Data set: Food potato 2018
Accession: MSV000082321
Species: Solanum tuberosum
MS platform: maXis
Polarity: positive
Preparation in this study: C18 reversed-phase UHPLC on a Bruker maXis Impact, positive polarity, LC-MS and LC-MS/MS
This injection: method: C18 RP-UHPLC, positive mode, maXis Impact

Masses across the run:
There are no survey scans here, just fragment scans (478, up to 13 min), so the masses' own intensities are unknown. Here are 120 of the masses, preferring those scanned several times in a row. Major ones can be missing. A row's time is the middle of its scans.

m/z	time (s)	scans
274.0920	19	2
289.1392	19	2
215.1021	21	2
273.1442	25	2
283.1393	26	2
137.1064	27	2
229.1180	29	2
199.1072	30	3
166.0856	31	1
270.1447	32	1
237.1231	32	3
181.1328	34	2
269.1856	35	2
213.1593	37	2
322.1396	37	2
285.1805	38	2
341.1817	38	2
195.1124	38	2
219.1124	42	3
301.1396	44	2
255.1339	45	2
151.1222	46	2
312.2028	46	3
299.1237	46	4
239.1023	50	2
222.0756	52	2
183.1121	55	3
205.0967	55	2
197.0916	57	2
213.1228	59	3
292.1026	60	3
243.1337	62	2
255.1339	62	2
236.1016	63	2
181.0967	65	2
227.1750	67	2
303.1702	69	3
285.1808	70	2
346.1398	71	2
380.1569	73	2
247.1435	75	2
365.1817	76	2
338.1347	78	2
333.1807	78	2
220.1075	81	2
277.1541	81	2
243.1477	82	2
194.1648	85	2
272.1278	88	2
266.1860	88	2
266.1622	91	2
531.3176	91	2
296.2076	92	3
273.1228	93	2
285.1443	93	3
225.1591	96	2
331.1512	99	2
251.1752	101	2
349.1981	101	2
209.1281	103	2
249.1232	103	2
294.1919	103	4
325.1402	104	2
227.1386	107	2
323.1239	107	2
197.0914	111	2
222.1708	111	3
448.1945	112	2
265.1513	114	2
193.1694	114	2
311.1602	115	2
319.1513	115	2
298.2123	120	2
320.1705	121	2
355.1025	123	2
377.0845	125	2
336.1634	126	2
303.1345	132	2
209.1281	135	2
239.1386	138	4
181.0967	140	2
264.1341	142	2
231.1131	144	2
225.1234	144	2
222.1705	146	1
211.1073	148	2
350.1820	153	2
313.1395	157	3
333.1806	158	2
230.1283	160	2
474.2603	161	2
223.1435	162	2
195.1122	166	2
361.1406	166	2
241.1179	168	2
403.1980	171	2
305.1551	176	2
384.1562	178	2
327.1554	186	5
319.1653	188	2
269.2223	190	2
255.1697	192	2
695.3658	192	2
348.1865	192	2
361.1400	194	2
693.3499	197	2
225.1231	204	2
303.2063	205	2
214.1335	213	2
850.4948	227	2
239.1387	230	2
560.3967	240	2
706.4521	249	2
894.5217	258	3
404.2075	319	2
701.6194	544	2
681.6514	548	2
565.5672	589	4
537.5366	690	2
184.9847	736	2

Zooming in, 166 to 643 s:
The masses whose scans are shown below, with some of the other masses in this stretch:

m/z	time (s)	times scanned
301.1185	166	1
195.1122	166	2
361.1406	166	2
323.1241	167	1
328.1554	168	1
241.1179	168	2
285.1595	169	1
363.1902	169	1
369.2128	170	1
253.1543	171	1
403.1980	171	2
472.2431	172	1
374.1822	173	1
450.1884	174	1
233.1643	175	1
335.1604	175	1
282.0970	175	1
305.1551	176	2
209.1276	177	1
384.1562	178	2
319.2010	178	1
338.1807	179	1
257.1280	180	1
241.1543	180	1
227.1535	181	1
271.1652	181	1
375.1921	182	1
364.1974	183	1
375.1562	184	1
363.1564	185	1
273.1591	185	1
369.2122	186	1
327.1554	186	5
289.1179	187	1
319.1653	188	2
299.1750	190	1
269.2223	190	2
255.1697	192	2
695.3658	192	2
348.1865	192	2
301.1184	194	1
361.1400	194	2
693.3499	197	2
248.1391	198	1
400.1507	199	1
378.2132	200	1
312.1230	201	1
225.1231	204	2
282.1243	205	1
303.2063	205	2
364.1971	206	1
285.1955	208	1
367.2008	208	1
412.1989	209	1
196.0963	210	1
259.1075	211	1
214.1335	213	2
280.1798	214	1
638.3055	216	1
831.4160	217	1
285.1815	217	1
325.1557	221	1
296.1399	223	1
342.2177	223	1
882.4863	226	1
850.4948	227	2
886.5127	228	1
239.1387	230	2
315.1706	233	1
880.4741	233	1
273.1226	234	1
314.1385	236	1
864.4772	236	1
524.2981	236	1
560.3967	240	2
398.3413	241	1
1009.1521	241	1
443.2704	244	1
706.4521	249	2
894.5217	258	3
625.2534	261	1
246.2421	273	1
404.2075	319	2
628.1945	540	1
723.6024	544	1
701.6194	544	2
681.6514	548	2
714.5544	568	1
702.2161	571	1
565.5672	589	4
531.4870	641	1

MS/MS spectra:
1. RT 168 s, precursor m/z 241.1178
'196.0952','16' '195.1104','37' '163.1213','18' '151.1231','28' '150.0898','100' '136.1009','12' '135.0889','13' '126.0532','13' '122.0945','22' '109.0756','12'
Composition C11H17N2O4+; not identified further. (p = 0.99).
Peak assignments: 109.0756 C6H9N2+ (loss of C5H8O4); 122.0945 C8H12N+ (loss of C3H5NO4); 126.0532 C6H8NO2+ (loss of C5H9NO2); 150.0898 C9H12NO+ (loss of C2H5NO3); 151.1231 C9H15N2+ (loss of C2H2O4); 163.1213 C10H15N2+ (loss of CH2O4); 195.1104 C10H15N2O2+ (loss of CH2O2); 196.0952 C10H14NO3+ (loss of CH3NO)

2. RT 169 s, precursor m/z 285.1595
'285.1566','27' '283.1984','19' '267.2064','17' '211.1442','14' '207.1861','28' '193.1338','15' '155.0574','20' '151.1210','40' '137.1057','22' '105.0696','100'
Likely formula C17H20N2O2 ([M+H]+, ion C17H21N2O2+). A better scan would help confirm this. (p = 0.72).
Peak assignments: 105.0696 C8H9+ (loss of C9H12N2O2); 137.1057 C8H13N2+ (loss of C9H8O2); 151.1210 C9H15N2+ (loss of C8H6O2); 193.1338 C11H17N2O+ (loss of C6H4O); 285.1566 C17H21N2O2+ (precursor)

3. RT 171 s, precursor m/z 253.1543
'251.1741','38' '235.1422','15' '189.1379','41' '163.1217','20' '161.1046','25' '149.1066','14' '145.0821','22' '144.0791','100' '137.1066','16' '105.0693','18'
Best ion formula, uncertain: C13H21N2O3+. (p = 0.60).
Peak assignments: 105.0693 C8H9+ (loss of C5H12N2O3); 137.1066 C8H13N2+ (loss of C5H8O3); 144.0791 C10H10N+; 163.1217 C10H15N2+ (loss of C3H6O3); 189.1379 C12H17N2+ (loss of CH2O2 + H2O); 235.1422 C13H19N2O2+ (loss of H2O)

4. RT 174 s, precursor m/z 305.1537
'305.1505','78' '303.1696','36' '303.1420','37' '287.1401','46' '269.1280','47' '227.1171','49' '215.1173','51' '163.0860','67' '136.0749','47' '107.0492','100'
Neutral losses: H2O to 287.1401.

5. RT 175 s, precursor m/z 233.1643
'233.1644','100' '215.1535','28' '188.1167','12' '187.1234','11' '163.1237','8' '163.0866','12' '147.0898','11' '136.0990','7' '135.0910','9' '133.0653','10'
Likely formula C14H20N2O ([M+H]+, ion C14H21N2O+). A better scan would help confirm this. (p = 0.76).
Peak assignments: 133.0653 C9H9O+ (loss of C5H12N2); 163.0866 C9H11N2O+ (loss of C5H10); 163.1237 C10H15N2+ (loss of C4H6O); 187.1234 C12H15N2+ (loss of C2H6O); 215.1535 C14H19N2+ (loss of H2O); 233.1644 C14H21N2O+ (precursor)

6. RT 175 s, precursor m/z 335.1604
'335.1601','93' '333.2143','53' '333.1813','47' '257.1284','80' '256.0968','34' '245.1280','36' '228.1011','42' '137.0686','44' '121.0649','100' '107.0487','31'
No confident match or formula.

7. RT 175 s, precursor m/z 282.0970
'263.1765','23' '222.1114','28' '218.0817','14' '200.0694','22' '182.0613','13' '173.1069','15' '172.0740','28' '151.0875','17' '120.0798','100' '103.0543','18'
Likely formula C13H15NO6 ([M+H]+, ion C13H16NO6+). (p = 0.90). Likely class: Carboxylic acids and derivatives. A better scan would help confirm this.
Peak assignments: 103.0543 C8H7+ (loss of C5H9NO6); 120.0798 C8H10N+ (loss of C5H6O6); 172.0740 C11H10NO+ (loss of C2H6O5); 200.0694 C12H10NO2+; 218.0817 C12H12NO3+ (loss of CH2O2 + H2O)
Ranked candidates for C13H15NO6 [M+H]+: 11% O=C(O)CC(O)C(=O)NC(Cc1ccccc1)C(=O)O (in silico); 6% O=C(CC(O)C(=O)O)NC(Cc1ccccc1)C(=O)O (in silico); 83% not listed

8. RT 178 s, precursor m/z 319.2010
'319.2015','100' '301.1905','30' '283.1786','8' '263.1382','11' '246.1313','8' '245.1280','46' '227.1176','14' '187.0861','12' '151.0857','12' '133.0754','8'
Likely formula C18H26N2O3 ([M+H]+, ion C18H27N2O3+). (p = 0.95).
Peak assignments: 133.0754 C8H9N2+ (loss of C10H18O3); 151.0857 C8H11N2O+ (loss of C10H16O2); 187.0861 C11H11N2O+ (loss of C7H16O2); 245.1280 C14H17N2O2+ (loss of C4H10O); 263.1382 C14H19N2O3+ (loss of C4H8); 283.1786 C18H23N2O+ (loss of 2 H2O); 301.1905 C18H25N2O2+ (loss of H2O); 319.2015 C18H27N2O3+ (precursor)

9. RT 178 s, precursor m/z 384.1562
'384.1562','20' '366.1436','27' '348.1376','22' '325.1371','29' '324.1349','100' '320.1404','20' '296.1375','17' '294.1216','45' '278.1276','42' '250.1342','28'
Best ion formula, uncertain: C20H22N3O5+. (p = 0.59).
Peak assignments: 278.1276 C17H16N3O+ (loss of C3H6O4); 294.1216 C17H16N3O2+ (loss of C3H6O3); 296.1375 C17H18N3O2+ (loss of C3H4O3); 320.1404 C19H18N3O2+ (loss of CH2O2 + H2O); 324.1349 C18H18N3O3+ (loss of C2H4O2); 366.1436 C20H20N3O4+ (loss of H2O); 384.1562 C20H22N3O5+ (precursor)

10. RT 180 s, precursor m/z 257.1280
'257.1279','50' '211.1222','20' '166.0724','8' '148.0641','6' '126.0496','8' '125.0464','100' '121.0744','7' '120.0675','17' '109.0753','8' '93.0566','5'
Composition C15H17N2O2+; not identified further. (p = 0.95).
Peak assignments: 109.0753 C6H9N2+ (loss of C9H8O2); 121.0744 C7H9N2+ (loss of C8H8O2); 211.1222 C14H15N2+ (loss of CH2O2); 257.1279 C15H17N2O2+ (precursor)

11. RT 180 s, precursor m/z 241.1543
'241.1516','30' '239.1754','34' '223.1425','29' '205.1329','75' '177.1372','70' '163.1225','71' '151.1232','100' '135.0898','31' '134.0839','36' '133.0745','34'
Likely formula C12H20N2O3 ([M+H]+, ion C12H21N2O3+). (p = 0.99).
Peak assignments: 151.1232 C9H15N2+ (loss of C3H6O3); 163.1225 C10H15N2+ (loss of C2H6O3); 177.1372 C11H17N2+ (loss of CH2O2 + H2O); 205.1329 C12H17N2O+ (loss of 2 H2O); 223.1425 C12H19N2O2+ (loss of H2O); 241.1516 C12H21N2O3+ (precursor)

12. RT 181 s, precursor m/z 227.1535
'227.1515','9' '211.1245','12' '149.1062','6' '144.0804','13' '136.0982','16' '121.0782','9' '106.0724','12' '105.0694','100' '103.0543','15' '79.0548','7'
Likely formula C15H18N2 ([M+H]+, ion C15H19N2+). (p = 0.87).
Peak assignments: 79.0548 C6H7+ (loss of C9H12N2); 103.0543 C8H7+ (loss of C7H12N2); 105.0694 C8H9+ (loss of C7H10N2); 144.0804 C10H10N+ (loss of C5H9N); 227.1515 C15H19N2+ (precursor)

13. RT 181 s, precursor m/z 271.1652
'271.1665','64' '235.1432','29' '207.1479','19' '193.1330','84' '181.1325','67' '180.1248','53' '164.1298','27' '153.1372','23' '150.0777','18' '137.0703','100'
Neutral losses: 2 H2O to 235.1432, CH2O2 + H2O to 207.1479. Ranked ion formulas (unconfirmed): C13H23N2O4+, score 0.83. Top candidate: [M+H]+ of C13H22N2O4. Assuming C13H23N2O4+: fragments: 235.1432 C13H19N2O2+, 207.1479 C12H19N2O+, 193.1330 C11H17N2O+, 181.1325 C10H17N2O+, 153.1372 C9H17N2+, 137.0703 C7H9N2O+.

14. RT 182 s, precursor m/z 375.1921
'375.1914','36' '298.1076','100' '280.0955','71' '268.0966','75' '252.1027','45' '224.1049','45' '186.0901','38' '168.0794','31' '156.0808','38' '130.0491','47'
Likely formula C20H26N2O5 ([M+H]+, ion C20H27N2O5+). (p = 0.79).
Peak assignments: 130.0491 C5H8NO3+; 156.0808 C11H10N+; 168.0794 C12H10N+; 186.0901 C12H12NO+ (loss of C8H15NO4); 224.1049 C15H14NO+ (loss of C5H13NO4); 280.0955 C17H14NO3+; 298.1076 C17H16NO4+; 375.1914 C20H27N2O5+ (precursor)

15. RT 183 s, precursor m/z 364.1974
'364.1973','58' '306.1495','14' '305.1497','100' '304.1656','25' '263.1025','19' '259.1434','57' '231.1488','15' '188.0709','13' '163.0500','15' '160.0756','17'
Likely formula C17H25N5O4 ([M+H]+, ion C17H26N5O4+). (p = 0.86).
Peak assignments: 160.0756 C10H10NO+; 163.0500 C8H7N2O2+; 188.0709 C11H10NO2+ (loss of C6H16N4O2); 231.1488 C14H19N2O+ (loss of C3H7N3O3); 259.1434 C15H19N2O2+ (loss of C2H7N3O2); 263.1025 C13H15N2O4+ (loss of C4H11N3); 304.1656 C16H22N3O3+ (loss of CH4N2O); 305.1497 C16H21N2O4+ (loss of CH5N3); 364.1973 C17H26N5O4+ (precursor)

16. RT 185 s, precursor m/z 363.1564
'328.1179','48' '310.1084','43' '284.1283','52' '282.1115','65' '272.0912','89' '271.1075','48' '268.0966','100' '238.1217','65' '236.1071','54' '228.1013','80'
Neutral losses: H2O + NH3 to 328.1179, C3H9NO2 to 272.0912. Ranked ion formulas (unconfirmed): C18H23N2O6+, score 0.09.

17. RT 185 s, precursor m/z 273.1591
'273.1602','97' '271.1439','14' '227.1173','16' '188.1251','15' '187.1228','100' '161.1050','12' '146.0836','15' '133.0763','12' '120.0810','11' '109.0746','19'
Neutral losses: C2H6O to 227.1173. Ranked ion formulas (unconfirmed): C16H21N2O2+, score 0.61. Top candidate: [M+H]+ of C16H20N2O2. Assuming C16H21N2O2+: fragment formulas: 227.1173 C14H15N2O+, 187.1228 C12H15N2+, 161.1050 C10H13N2+, 133.0763 C8H9N2+, 120.0810 C8H10N+, 109.0746 C6H9N2+.

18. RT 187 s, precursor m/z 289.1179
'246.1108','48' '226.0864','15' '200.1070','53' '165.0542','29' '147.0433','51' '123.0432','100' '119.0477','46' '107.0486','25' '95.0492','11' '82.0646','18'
Likely formula C15H16N2O4 ([M+H]+, ion C15H17N2O4+). (p = 0.98).
Peak assignments: 82.0646 C5H8N+; 95.0492 C6H7O+ (loss of C9H10N2O3); 107.0486 C7H7O+ (loss of C8H10N2O3); 119.0477 C8H7O+ (loss of C7H10N2O3); 123.0432 C7H7O2+ (loss of C8H10N2O2); 147.0433 C9H7O2+ (loss of C6H10N2O2); 165.0542 C9H9O3+ (loss of C6H8N2O); 200.1070 C13H14NO+ (loss of C2H3NO3); 226.0864 C14H12NO2+ (loss of CH5NO2); 246.1108 C14H16NO3+ (loss of HNCO)

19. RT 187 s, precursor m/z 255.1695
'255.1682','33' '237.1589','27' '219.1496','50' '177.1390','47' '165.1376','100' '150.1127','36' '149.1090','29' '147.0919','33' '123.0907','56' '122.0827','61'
Likely formula C13H22N2O3 ([M+H]+, ion C13H23N2O3+). (p = 0.75).
Peak assignments: 123.0907 C7H11N2+ (loss of C6H12O3); 150.1127 C6H16NO3+ (loss of C7H7N); 165.1376 C10H17N2+ (loss of C3H6O3); 177.1390 C11H17N2+ (loss of C2H6O3); 219.1496 C13H19N2O+ (loss of 2 H2O); 237.1589 C13H21N2O2+ (loss of H2O); 255.1682 C13H23N2O3+ (precursor)

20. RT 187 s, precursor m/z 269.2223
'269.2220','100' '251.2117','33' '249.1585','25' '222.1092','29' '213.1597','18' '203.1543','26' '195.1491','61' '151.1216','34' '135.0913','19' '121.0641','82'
Likely formula C15H28N2O2 ([M+H]+, ion C15H29N2O2+). A better scan would help confirm this. (p = 0.72).
Peak assignments: 121.0641 C8H9O+; 151.1216 C9H15N2+ (loss of C6H14O2); 195.1491 C11H19N2O+ (loss of C4H10O); 203.1543 C13H19N2+; 213.1597 C11H21N2O2+ (loss of C4H8); 251.2117 C15H27N2O+ (loss of H2O); 269.2220 C15H29N2O2+ (precursor)

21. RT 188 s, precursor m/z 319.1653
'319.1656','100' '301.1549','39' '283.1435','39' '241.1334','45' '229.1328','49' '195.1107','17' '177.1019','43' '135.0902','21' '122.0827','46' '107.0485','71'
Likely formula C17H22N2O4 ([M+H]+, ion C17H23N2O4+). (p = 0.97).
Peak assignments: 107.0485 C7H7O+; 177.1019 C10H13N2O+ (loss of C7H10O3); 195.1107 C10H15N2O2+ (loss of C7H8O2); 229.1328 C14H17N2O+ (loss of C3H6O3); 241.1334 C15H17N2O+ (loss of C2H6O3); 283.1435 C17H19N2O2+ (loss of 2 H2O); 301.1549 C17H21N2O3+ (loss of H2O); 319.1656 C17H23N2O4+ (precursor)

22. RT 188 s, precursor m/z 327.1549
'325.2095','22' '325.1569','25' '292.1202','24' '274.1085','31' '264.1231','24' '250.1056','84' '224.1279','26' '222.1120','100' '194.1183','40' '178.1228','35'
Best ion formula, uncertain: C15H23N2O6+. A better scan would help confirm this. (p = 0.72).
Peak assignments: 178.1228 C11H16NO+ (loss of C4H7NO5); 194.1183 C11H16NO2+ (loss of C4H7NO4); 222.1120 C12H16NO3+ (loss of C3H7NO3); 224.1279 C12H18NO3+ (loss of C3H5NO3); 250.1056 C13H16NO4+ (loss of C2H7NO2); 264.1231 C14H18NO4+ (loss of CH5NO2); 274.1085 C15H16NO4+ (loss of 2 H2O + NH3)

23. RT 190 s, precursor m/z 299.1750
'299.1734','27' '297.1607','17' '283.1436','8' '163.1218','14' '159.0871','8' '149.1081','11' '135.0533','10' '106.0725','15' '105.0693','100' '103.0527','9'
Best ion formula, uncertain: C18H23N2O2+. (p = 0.55).
Peak assignments: 103.0527 C8H7+ (loss of C10H16N2O2); 105.0693 C8H9+ (loss of C10H14N2O2); 135.0533 C7H7N2O+ (loss of C11H16O); 163.1218 C10H15N2+ (loss of C8H8O2); 283.1436 C17H19N2O2+ (loss of CH4); 299.1734 C18H23N2O2+ (precursor)

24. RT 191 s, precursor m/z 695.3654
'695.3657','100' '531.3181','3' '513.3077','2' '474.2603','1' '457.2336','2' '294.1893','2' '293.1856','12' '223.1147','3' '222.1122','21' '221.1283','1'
Likely formula C37H50N4O9 ([M+H]+, ion C37H51N4O9+). (p = 0.99).
Peak assignments: 221.1283 C12H17N2O2+; 222.1122 C12H16NO3+; 695.3657 C37H51N4O9+ (precursor)
Ranked candidates for C37H50N4O9 [M+H]+: 19% NCCCN(CCCCN(CCCNC(=O)CCc1ccc(O)c(O)c1)C(=O)CCc1ccc(O)c(O)c1)C(=O)CCc1ccc(O)c(O)c1; 19% O=C(CCc1ccc(O)c(O)c1)NCCCNCCCCN(CCCNC(=O)CCc1ccc(O)c(O)c1)C(=O)CCc1ccc(O)c(O)c1 (in silico); 62% not listed

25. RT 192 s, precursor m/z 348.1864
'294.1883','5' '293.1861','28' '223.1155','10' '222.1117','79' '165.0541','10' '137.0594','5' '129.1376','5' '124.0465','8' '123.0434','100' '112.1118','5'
Small ions: 129.1376 C7H17N2+, 112.1118 C7H14N+.

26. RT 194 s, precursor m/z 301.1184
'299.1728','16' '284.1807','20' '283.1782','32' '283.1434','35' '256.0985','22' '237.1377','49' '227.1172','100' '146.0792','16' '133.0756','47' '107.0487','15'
Neutral losses: C2H2O3 to 227.1172. Small ions: 146.0792 C6H12NO3+. Ranked ion formulas (unconfirmed): C16H17N2O4+, score 0.27.

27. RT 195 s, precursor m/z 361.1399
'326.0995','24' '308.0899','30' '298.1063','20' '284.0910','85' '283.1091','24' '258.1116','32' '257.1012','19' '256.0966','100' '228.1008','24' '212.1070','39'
Likely formula C18H20N2O6 ([M+H]+, ion C18H21N2O6+). (p = 0.85).
Peak assignments: 212.1070 C14H14NO+ (loss of C4H7NO5); 228.1008 C14H14NO2+ (loss of C4H7NO4); 256.0966 C15H14NO3+ (loss of C3H7NO3); 258.1116 C15H16NO3+ (loss of C3H5NO3); 284.0910 C16H14NO4+ (loss of C2H7NO2); 298.1063 C17H16NO4+ (loss of CH5NO2); 308.0899 C18H14NO4+ (loss of 2 H2O + NH3); 326.0995 C18H16NO5+ (loss of H2O + NH3)

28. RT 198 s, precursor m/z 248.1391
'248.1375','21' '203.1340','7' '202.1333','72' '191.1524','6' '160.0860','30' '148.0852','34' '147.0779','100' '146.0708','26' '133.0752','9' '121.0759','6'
Likely formula C13H17N3O2 ([M+H]+, ion C13H18N3O2+). (p = 0.96).
Peak assignments: 121.0759 C7H9N2+ (loss of C6H9NO2); 133.0752 C8H9N2+ (loss of C5H9NO2); 146.0708 C8H8N3+ (loss of C5H10O2); 148.0852 C8H10N3+ (loss of C5H8O2); 160.0860 C9H10N3+ (loss of C4H8O2); 202.1333 C12H16N3+ (loss of CH2O2); 248.1375 C13H18N3O2+ (precursor)

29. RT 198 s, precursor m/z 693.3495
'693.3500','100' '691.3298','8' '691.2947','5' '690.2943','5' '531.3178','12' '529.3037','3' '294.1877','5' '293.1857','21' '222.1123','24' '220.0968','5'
Tentatively O=C(C=Cc1ccc(O)c(O)c1)NCCCN(CCCCNCCCNC(=O)CCc1ccc(O)c(O)c1)C(=O)CCc1ccc(O)c(O)c1 (C37H48N4O9, [M+H]+). (p = 0.70).
Peak assignments: 220.0968 C12H14NO3+; 222.1123 C12H16NO3+; 693.3500 C37H49N4O9+ (precursor)
Ranked candidates for C37H48N4O9 [M+H]+: 70% O=C(C=Cc1ccc(O)c(O)c1)NCCCN(CCCCNCCCNC(=O)CCc1ccc(O)c(O)c1)C(=O)CCc1ccc(O)c(O)c1; 30% not listed

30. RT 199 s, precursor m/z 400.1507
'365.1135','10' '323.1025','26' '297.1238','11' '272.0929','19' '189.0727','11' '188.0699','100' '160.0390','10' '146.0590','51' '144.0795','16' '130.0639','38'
Likely formula C20H21N3O6 ([M+H]+, ion C20H22N3O6+). (p = 0.91).
Peak assignments: 130.0639 C9H8N+; 144.0795 C10H10N+; 146.0590 C9H8NO+; 160.0390 C9H6NO2+; 188.0699 C11H10NO2+; 297.1238 C17H17N2O3+ (loss of C3H5NO3); 323.1025 C18H15N2O4+ (loss of C2H7NO2); 365.1135 C20H17N2O5+ (loss of H2O + NH3)

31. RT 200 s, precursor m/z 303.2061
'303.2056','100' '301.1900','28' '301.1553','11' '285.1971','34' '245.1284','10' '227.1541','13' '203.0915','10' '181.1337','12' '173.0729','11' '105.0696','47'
Likely formula C18H26N2O2 ([M+H]+, ion C18H27N2O2+). A better scan would help confirm this. (p = 0.88).
Peak assignments: 105.0696 C8H9+ (loss of C10H18N2O2); 181.1337 C10H17N2O+ (loss of C8H10O); 227.1541 C15H19N2+ (loss of C3H8O2); 245.1284 C14H17N2O2+ (loss of C4H10); 285.1971 C18H25N2O+ (loss of H2O); 303.2056 C18H27N2O2+ (precursor)

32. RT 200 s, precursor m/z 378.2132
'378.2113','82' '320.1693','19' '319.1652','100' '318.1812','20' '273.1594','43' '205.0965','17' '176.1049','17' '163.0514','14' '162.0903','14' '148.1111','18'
Likely formula C18H27N5O4 ([M+H]+, ion C18H28N5O4+). A better scan would help confirm this. (p = 0.72).
Peak assignments: 148.1111 C10H14N+; 162.0903 C10H12NO+; 205.0965 C11H13N2O2+ (loss of C7H15N3O2); 273.1594 C16H21N2O2+ (loss of C2H7N3O2); 318.1812 C17H24N3O3+ (loss of CH4N2O); 319.1652 C17H23N2O4+ (loss of CH5N3); 378.2113 C18H28N5O4+ (precursor)

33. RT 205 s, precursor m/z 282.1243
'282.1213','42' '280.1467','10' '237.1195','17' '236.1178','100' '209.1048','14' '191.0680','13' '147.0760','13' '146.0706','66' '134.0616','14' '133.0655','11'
Likely formula C16H15N3O2 ([M+H]+, ion C16H16N3O2+). (p = 0.84).
Peak assignments: 133.0655 C9H9O+ (loss of C7H7N3O); 146.0706 C8H8N3+ (loss of C8H8O2); 209.1048 C14H13N2+ (loss of C2H3NO2); 236.1178 C15H14N3+ (loss of CH2O2); 282.1213 C16H16N3O2+ (precursor)

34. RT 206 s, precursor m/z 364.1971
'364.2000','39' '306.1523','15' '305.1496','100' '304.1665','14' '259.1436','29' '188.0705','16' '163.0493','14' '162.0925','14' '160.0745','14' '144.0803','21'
Likely formula C17H25N5O4 ([M+H]+, ion C17H26N5O4+). (p = 0.84).
Peak assignments: 144.0803 C10H10N+; 160.0745 C10H10NO+; 163.0493 C8H7N2O2+; 188.0705 C11H10NO2+ (loss of C6H16N4O2); 259.1436 C15H19N2O2+ (loss of C2H7N3O2); 304.1665 C16H22N3O3+ (loss of CH4N2O); 305.1496 C16H21N2O4+ (loss of CH5N3); 364.2000 C17H26N5O4+ (precursor)

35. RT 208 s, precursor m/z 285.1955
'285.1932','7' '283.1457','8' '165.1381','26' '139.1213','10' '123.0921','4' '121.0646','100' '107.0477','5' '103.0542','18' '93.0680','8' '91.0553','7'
Best ion formula, uncertain: C18H25N2O+. Another ion of the same compound would help confirm this. (p = 0.90).
Peak assignments: 91.0553 C7H7+ (loss of C11H18N2O); 93.0680 C7H9+ (loss of C11H16N2O); 103.0542 C8H7+ (loss of C10H18N2O); 107.0477 C7H7O+ (loss of C11H18N2); 121.0646 C8H9O+ (loss of C10H16N2); 123.0921 C7H11N2+ (loss of C11H14O); 139.1213 C8H15N2+ (loss of C10H10O); 165.1381 C10H17N2+ (loss of C8H8O); 285.1932 C18H25N2O+ (precursor)

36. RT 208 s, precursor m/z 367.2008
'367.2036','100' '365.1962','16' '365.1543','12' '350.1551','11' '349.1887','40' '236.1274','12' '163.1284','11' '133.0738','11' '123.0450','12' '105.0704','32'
Best ion formula, uncertain: C22H27N2O3+. (p = 0.60).
Peak assignments: 105.0704 C8H9+; 123.0450 C7H7O2+; 133.0738 C8H9N2+; 236.1274 C13H18NO3+ (loss of C9H9N); 349.1887 C22H25N2O2+ (loss of H2O)

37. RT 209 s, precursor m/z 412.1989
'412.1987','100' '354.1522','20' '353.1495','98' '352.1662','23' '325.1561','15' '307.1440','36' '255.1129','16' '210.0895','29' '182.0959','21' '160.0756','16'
Likely formula C21H25N5O4 ([M+H]+, ion C21H26N5O4+). (p = 0.80). Likely class: Carboxylic acids and derivatives.
Peak assignments: 160.0756 C10H10NO+; 182.0959 C13H12N+; 210.0895 C14H12NO+; 255.1129 C15H15N2O2+ (loss of C6H11N3O2); 307.1440 C19H19N2O2+ (loss of C2H7N3O2); 325.1561 C19H21N2O3+ (loss of C2H5N3O); 352.1662 C20H22N3O3+ (loss of CH4N2O); 353.1495 C20H21N2O4+ (loss of CH5N3); 412.1987 C21H26N5O4+ (precursor)

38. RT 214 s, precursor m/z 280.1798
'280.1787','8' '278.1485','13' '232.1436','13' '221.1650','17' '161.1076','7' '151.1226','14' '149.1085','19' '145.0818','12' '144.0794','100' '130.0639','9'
Best ion formula, uncertain: C18H22N3+. (p = 0.70).
Peak assignments: 130.0639 C9H8N+ (loss of C9H14N2); 144.0794 C10H10N+ (loss of C8H12N2); 151.1226 C9H15N2+ (loss of C9H7N); 161.1076 C10H13N2+ (loss of C8H9N); 280.1787 C18H22N3+ (precursor)

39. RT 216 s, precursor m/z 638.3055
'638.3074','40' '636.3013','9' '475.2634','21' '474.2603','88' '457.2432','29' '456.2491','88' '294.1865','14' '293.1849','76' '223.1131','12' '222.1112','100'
Tentatively O=C(CCc1ccc(O)c(O)c1)NCCCCN(CCCNC(=O)CCc1ccc(O)c(O)c1)C(=O)CCc1ccc(O)c(O)c1 (C34H43N3O9, [M+H]+). (p = 0.58).
Peak assignments: 222.1112 C12H16NO3+; 293.1849 C16H25N2O3+
Ranked candidates for C34H43N3O9 [M+H]+: 58% O=C(CCc1ccc(O)c(O)c1)NCCCCN(CCCNC(=O)CCc1ccc(O)c(O)c1)C(=O)CCc1ccc(O)c(O)c1; 42% not listed

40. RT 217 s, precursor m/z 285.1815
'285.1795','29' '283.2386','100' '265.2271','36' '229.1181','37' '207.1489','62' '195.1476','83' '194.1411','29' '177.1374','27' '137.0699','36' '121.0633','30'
Neutral losses: C4H8 to 229.1181.

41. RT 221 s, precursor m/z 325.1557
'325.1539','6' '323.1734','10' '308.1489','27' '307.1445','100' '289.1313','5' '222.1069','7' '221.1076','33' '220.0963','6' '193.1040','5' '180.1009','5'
Neutral losses: H2O to 307.1445. Ranked ion formulas (unconfirmed): C16H22FN2O4+, score 0.70. Top candidate: [M+H]+ of C16H21FN2O4. Assuming C16H22FN2O4+: assigned ions: 307.1445 C16H20FN2O3+, 289.1313 C16H18FN2O2+.

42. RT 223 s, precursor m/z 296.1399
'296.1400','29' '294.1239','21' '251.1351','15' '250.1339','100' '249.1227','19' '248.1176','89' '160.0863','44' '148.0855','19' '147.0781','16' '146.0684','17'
Likely formula C17H17N3O2 ([M+H]+, ion C17H18N3O2+). (p = 0.75).
Peak assignments: 148.0855 C8H10N3+ (loss of C9H8O2); 160.0863 C9H10N3+ (loss of C8H8O2); 248.1176 C16H14N3+ (loss of CH4O2); 250.1339 C16H16N3+ (loss of CH2O2); 296.1400 C17H18N3O2+ (precursor)

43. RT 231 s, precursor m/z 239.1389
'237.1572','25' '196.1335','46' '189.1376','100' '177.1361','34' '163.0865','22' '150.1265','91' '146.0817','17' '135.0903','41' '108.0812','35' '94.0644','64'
Likely formula C12H18N2O3 ([M+H]+, ion C12H19N2O3+). (p = 0.74).
Peak assignments: 94.0644 C6H8N+ (loss of C6H11NO3); 108.0812 C7H10N+ (loss of C5H9NO3); 146.0817 C6H12NO3+ (loss of C6H7N); 150.1265 C10H16N+ (loss of C2H3NO3); 163.0865 C9H11N2O+ (loss of C3H8O2); 177.1361 C11H17N2+ (loss of CH2O3); 196.1335 C11H18NO2+ (loss of HNCO)

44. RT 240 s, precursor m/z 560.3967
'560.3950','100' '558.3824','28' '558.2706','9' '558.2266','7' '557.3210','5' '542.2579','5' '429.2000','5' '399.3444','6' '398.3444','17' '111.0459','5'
Best ion formula, uncertain: C33H54NO6+. A better scan would help confirm this.

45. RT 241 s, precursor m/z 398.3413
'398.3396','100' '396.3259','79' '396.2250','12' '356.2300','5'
Best ion formula, uncertain: C27H44NO+.

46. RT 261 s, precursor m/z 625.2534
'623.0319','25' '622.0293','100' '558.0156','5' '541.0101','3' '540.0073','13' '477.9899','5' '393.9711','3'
Best ion formula, uncertain: C36H37N2O8+. Much of the strong signal is not assigned to this ion.

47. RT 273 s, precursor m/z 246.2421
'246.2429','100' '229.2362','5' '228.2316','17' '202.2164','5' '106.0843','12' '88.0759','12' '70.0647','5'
Composition C14H32NO2+; not identified further. (p = 1.00).
Peak assignments: 202.2164 C12H28NO+ (loss of C2H4O); 228.2316 C14H30NO+ (loss of H2O); 246.2429 C14H32NO2+ (precursor)

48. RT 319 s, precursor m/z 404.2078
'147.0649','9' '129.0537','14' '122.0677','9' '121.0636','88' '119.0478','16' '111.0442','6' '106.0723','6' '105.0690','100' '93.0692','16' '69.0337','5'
Composition C22H30NO6+; not identified further. (p = 1.00).
Peak assignments: 69.0337 C4H5O+; 93.0692 C7H9+; 105.0690 C8H9+; 111.0442 C6H7O2+; 119.0478 C8H7O+; 121.0636 C8H9O+; 129.0537 C6H9O3+; 147.0649 C6H11O4+

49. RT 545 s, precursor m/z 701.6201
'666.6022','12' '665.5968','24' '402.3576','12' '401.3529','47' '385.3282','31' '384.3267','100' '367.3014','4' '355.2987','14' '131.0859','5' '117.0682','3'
Best ion formula, uncertain: C44H81N2O4+. (p = 0.67).
Peak assignments: 131.0859 C10H11+; 355.2987 C25H39O+; 384.3267 C26H42NO+; 401.3529 C26H45N2O+; 665.5968 C44H77N2O2+ (loss of 2 H2O)
Ranked candidates for C44H80N2O4 [M+H]+: 28% CCCCCCC(O)CCCCCCCCCCC(=O)NCc1cccc(CNC(=O)CCCCCCCCCCC(O)CCCCCC)c1; 17% CCCCCCC(O)CCCCCCCCCCC(=O)NCc1ccc(CNC(=O)CCCCCCCCCCC(O)CCCCCC)cc1; 3% CCCCCCCC(O)CCCCCCCCCC(=O)NCc1cccc(CNC(=O)CCCCCCCCCC(O)CCCCCCC)c1; 52% not listed

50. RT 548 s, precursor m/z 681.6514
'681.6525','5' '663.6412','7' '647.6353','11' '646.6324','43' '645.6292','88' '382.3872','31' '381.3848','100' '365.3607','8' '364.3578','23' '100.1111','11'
Tentatively CCCCCCC(O)CCCCCCCCCCC(=O)NCCCCCCNC(=O)CCCCCCCCCCC(O)CCCCCC or a related isomer (C42H84N2O4, [M+H]+). (p = 0.51).
Peak assignments: 100.1111 C6H14N+; 364.3578 C24H46NO+; 381.3848 C24H49N2O+; 645.6292 C42H81N2O2+ (loss of 2 H2O); 663.6412 C42H83N2O3+ (loss of H2O); 681.6525 C42H85N2O4+ (precursor)

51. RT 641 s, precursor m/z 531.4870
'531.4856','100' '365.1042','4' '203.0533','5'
Composition C32H64N2NaO2+; not identified further. Another ion of the same compound would help confirm this.

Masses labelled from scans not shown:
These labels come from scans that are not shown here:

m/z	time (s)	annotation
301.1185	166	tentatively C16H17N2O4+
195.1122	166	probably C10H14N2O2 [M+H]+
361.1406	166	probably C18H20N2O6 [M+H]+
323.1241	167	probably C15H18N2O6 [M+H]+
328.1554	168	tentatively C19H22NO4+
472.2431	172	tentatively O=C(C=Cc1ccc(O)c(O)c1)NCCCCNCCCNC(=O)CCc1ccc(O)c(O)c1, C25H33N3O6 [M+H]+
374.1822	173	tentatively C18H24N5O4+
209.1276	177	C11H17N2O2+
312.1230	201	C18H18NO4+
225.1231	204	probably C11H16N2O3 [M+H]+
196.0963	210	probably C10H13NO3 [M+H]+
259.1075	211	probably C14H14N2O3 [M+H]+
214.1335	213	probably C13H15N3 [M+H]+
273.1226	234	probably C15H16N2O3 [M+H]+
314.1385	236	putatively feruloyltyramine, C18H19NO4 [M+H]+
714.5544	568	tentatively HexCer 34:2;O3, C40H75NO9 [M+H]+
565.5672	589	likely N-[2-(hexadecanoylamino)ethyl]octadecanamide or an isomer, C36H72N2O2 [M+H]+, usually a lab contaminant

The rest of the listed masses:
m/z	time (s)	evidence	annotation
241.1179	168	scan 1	C11H17N2O4+
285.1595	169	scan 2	probably C17H20N2O2 [M+H]+
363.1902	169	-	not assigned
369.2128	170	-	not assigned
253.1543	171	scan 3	tentatively C13H21N2O3+
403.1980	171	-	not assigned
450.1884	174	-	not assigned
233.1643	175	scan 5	probably C14H20N2O [M+H]+
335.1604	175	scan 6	not assigned
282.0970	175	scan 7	probably C13H15NO6 [M+H]+
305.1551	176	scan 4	not assigned
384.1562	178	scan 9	tentatively C20H22N3O5+
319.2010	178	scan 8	probably C18H26N2O3 [M+H]+
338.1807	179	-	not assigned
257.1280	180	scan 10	C15H17N2O2+
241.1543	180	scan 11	probably C12H20N2O3 [M+H]+
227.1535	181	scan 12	probably C15H18N2 [M+H]+
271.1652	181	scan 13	not assigned
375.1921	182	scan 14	probably C20H26N2O5 [M+H]+
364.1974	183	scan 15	probably C17H25N5O4 [M+H]+
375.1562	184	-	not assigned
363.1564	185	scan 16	not assigned
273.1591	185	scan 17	not assigned
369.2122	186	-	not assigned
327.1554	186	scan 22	tentatively C15H23N2O6+
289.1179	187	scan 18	probably C15H16N2O4 [M+H]+
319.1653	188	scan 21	probably C17H22N2O4 [M+H]+
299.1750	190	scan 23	tentatively C18H23N2O2+
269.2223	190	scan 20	probably C15H28N2O2 [M+H]+
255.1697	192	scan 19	probably C13H22N2O3 [M+H]+
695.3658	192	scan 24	probably C37H50N4O9 [M+H]+
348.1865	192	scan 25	not assigned
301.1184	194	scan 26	not assigned
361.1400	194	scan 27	probably C18H20N2O6 [M+H]+
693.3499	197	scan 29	tentatively O=C(C=Cc1ccc(O)c(O)c1)NCCCN(CCCCNCCCNC(=O)CCc1ccc(O)c(O)c1)C(=O)CCc1ccc(O)c(O)c1, C37H48N4O9 [M+H]+
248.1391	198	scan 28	probably C13H17N3O2 [M+H]+
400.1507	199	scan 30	probably C20H21N3O6 [M+H]+
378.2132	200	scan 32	probably C18H27N5O4 [M+H]+
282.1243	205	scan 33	probably C16H15N3O2 [M+H]+
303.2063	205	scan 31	probably C18H26N2O2 [M+H]+
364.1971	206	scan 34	probably C17H25N5O4 [M+H]+
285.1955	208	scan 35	tentatively C18H25N2O+
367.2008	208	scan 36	tentatively C22H27N2O3+
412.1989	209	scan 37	probably C21H25N5O4 [M+H]+
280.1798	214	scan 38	tentatively C18H22N3+
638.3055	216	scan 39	tentatively O=C(CCc1ccc(O)c(O)c1)NCCCCN(CCCNC(=O)CCc1ccc(O)c(O)c1)C(=O)CCc1ccc(O)c(O)c1, C34H43N3O9 [M+H]+
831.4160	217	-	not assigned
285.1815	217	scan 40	not assigned
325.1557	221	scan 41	not assigned
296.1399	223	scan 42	probably C17H17N3O2 [M+H]+
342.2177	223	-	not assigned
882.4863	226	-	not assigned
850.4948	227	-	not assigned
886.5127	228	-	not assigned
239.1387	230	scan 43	probably C12H18N2O3 [M+H]+
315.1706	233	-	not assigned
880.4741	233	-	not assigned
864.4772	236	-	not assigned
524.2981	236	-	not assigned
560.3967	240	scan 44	tentatively C33H54NO6+
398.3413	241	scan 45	tentatively C27H44NO+
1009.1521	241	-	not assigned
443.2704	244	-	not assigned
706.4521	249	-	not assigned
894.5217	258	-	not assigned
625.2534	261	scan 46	tentatively C36H37N2O8+ (the spectrum may be mixed)
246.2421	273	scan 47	C14H32NO2+
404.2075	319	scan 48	C22H30NO6+
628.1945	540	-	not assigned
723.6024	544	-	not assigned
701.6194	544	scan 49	tentatively C44H81N2O4+
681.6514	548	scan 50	tentatively CCCCCCC(O)CCCCCCCCCCC(=O)NCCCCCCNC(=O)CCCCCCCCCCC(O)CCCCCC or an isomer, C42H84N2O4 [M+H]+, usually a lab contaminant
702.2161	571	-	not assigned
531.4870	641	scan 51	probably C32H64N2NaO2+